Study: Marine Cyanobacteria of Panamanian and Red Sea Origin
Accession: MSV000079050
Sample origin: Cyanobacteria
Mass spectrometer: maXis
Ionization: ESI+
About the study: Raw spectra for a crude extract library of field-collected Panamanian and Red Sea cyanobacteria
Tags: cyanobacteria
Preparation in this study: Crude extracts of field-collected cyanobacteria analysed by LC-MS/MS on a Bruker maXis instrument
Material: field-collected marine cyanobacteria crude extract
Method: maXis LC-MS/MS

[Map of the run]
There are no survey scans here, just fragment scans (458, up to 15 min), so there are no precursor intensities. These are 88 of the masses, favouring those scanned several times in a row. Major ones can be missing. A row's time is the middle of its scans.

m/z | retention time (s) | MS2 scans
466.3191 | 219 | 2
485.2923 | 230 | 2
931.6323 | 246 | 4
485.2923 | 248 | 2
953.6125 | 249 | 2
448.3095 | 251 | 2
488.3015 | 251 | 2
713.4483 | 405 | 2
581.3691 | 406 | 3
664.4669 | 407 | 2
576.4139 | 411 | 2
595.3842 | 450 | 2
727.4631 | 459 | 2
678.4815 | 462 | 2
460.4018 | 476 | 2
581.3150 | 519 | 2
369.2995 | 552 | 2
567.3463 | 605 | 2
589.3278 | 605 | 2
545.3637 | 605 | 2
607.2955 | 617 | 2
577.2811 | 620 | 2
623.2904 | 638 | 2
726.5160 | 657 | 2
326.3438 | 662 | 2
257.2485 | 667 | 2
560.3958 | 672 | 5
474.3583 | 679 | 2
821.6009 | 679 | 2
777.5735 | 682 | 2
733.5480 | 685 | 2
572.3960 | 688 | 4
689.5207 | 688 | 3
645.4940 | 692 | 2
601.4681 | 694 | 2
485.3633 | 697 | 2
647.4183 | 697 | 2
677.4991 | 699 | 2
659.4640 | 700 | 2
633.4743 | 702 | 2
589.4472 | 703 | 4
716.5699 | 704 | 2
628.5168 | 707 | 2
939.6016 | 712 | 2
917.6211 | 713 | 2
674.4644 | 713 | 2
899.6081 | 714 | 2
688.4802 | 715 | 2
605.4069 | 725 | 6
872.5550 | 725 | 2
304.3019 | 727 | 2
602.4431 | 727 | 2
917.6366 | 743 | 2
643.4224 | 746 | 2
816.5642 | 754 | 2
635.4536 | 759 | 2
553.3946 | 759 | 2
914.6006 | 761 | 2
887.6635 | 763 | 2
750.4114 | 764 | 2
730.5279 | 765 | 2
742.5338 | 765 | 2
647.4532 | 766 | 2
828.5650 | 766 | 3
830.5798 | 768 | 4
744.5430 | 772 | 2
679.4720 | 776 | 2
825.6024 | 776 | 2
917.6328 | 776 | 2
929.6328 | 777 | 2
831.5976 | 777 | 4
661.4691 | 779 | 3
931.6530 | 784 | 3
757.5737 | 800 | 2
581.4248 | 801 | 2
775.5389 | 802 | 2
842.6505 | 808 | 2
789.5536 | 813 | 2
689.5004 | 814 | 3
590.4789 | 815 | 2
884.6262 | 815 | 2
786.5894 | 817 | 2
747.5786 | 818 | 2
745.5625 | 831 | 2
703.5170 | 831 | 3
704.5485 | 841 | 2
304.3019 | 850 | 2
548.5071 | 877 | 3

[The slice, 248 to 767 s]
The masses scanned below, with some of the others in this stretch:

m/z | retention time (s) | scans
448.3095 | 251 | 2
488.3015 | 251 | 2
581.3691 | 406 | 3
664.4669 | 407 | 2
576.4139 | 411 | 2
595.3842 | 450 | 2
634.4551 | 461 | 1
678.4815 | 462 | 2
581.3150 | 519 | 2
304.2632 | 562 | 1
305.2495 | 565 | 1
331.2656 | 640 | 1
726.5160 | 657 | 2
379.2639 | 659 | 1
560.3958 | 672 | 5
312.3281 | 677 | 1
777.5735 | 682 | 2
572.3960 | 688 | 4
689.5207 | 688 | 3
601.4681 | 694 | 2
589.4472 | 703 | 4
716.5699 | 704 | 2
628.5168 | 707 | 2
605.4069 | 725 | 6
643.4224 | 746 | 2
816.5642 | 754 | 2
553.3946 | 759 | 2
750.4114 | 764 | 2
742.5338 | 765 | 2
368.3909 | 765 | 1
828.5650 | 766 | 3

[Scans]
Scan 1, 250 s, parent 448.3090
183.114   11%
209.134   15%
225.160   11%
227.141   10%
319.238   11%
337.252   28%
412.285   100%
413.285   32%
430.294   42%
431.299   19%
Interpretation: Ion formula C26H42NO5+; adduct and structure open. (p = 1.00). Class: Steroids and steroid derivatives. Possibly formed in the source.
Fragment ions: 430.294 C26H40NO4+; 412.285 C26H38NO3+; 337.252 C24H33O+; 319.238 C24H31+; 227.141 C16H19O+; 209.134 C16H17+

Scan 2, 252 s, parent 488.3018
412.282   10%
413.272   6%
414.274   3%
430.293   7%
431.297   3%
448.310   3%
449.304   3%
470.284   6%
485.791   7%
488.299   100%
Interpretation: Likely glycocholic acid, CC(CCC(=O)NCC(=O)O)C1CCC2C3C(O)CC4CC(O)CCC4(C)C3CC(O)C12C or a close isomer (C26H43NO6, [M+Na]+). (p = 0.89). Class: Steroids and steroid derivatives.
Fragment ions: 488.299 precursor; 470.284 C26H41NNaO5+; 448.310 C26H42NO5+; 413.272 C26H37O4+
Possible structures for C26H43NO6 [M+Na]+ (probability): glycocholic acid, CC(CCC(=O)NCC(=O)O)C1CCC2C3C(O)CC4CC(O)CCC4(C)C3CC(O)C12C 0.27; CC(CCC(=O)NCC(=O)O)C1CCC2C3(O)CCC4CC(O)CCC4(C)C3CC(O)C12C 0.07; something else 0.66

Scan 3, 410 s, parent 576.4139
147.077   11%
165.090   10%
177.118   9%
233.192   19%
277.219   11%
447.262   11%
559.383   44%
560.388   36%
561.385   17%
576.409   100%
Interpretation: Ion formula C30H58NO9+; adduct and structure open. (p = 1.00). Class: Benzene and substituted derivatives.
Fragment ions: 576.409 precursor; 559.383 C30H55O9+; 447.262 C22H39O9+; 277.219 C18H29O2+; 233.192 C16H25O+; 165.090 C10H13O2+

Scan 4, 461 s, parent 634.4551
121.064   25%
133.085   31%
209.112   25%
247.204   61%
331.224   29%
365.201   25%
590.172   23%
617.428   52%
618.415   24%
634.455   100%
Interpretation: Ion formula C33H64NO10+; adduct and structure open. (p = 0.98).
Fragment ions: 634.455 precursor; 618.415 C32H60NO10+; 617.428 C33H61O10+; 331.224 C21H31O3+; 247.204 C17H27O+; 133.085 C6H13O3+; 121.064 C8H9O+

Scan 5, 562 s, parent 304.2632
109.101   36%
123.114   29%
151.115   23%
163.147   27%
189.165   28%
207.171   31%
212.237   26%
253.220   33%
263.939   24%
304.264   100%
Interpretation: Tentatively the lipid FA 18:1 amide (C18H35NO, [M+Na]+). This ion alone may not settle the call. (p = 0.69).
Fragment ions: 304.264 precursor; 212.237 C14H30N+; 207.171 C12H24NaO+; 109.101 C8H13+

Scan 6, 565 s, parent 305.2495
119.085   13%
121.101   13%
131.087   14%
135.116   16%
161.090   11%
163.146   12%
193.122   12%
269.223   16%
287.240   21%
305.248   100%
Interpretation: Ion formula C20H33O2+; adduct and structure open. (p = 0.97).
Fragment ions: 305.248 precursor; 287.240 C20H31O+; 269.223 C20H29+; 193.122 C12H17O2+; 163.146 C12H19+; 135.116 C10H15+; 131.087 C10H11+; 121.101 C9H13+; 119.085 C9H11+

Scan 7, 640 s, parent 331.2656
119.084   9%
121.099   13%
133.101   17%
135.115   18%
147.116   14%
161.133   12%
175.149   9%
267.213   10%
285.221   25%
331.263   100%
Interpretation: Ion formula C22H35O2+; adduct and structure open. (p = 1.00). Class: Fatty Acyls.
Fragment ions: 331.263 precursor; 285.221 C20H29O+; 267.213 C20H27+; 175.149 C13H19+; 161.133 C12H17+; 147.116 C11H15+; 135.115 C10H15+; 133.101 C10H13+; 121.099 C9H13+; 119.084 C9H11+

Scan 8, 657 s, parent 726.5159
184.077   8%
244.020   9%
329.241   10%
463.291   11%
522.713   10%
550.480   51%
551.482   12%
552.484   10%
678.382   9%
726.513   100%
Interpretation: Likely formula C38H73NO10 ([M+Na]+, ion C38H73NNaO10+). (p = 0.84). Class: Sphingolipids. This ion alone may not settle the call.
Fragment ions: 726.513 precursor; 550.480 C32H65NNaO4+; 184.077 C12H10NO+

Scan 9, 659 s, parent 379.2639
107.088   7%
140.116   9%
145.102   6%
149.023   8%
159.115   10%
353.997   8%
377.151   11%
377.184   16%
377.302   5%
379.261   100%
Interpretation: Tentative composition C24H36NaO2+. This ion alone may not settle the call.

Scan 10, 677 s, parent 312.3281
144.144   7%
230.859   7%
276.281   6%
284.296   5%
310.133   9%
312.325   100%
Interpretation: Tentative composition C20H42NO+. A better scan would help confirm this.

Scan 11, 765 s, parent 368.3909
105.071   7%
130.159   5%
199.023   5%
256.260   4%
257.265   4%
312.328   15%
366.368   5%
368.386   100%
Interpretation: Likely formula C24H49NO ([M+H]+, ion C24H50NO+).

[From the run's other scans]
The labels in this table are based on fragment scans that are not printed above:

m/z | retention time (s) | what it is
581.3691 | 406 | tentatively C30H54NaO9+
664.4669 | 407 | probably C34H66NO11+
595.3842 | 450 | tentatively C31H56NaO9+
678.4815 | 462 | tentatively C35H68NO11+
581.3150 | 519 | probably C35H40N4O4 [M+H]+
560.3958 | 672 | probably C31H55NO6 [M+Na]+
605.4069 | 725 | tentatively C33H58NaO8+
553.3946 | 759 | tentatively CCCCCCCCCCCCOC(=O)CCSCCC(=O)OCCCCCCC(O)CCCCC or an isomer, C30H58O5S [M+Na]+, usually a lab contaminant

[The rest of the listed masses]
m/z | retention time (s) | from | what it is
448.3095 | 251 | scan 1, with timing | probably [M+H-H2O]+ of the molecule that gives 488.3015 (likely glycocholic acid or an isomer)
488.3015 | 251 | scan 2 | likely glycocholic acid or an isomer, C26H43NO6 [M+Na]+
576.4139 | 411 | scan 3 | C30H58NO9+
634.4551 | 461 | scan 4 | C33H64NO10+
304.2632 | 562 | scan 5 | tentatively FA 18:1 amide, C18H35NO [M+Na]+, usually a lab contaminant
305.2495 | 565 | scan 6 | C20H33O2+
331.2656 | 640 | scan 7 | C22H35O2+
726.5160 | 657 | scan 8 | probably C38H73NO10 [M+Na]+
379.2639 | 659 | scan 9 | tentatively C24H36NaO2+
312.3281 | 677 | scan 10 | tentatively C20H42NO+
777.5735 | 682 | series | probably an ethoxylated polymer, in a series with steps of C2H4O
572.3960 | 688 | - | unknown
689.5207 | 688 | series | probably an ethoxylated polymer, in a series with steps of C2H4O
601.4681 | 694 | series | probably an ethoxylated polymer, in a series with steps of C2H4O
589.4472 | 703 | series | probably an ethoxylated polymer, in a series with steps of C2H4O
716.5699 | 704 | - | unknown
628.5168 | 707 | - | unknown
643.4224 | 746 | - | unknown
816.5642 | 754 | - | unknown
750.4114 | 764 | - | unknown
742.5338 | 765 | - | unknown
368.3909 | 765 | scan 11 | probably C24H49NO [M+H]+
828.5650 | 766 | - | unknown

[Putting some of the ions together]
- At 251 s, 2 masses probably come from one molecule, likely glycocholic acid or an isomer (C26H43NO6): 488.3015 [M+Na]+ and 448.3095 [M+H-H2O]+.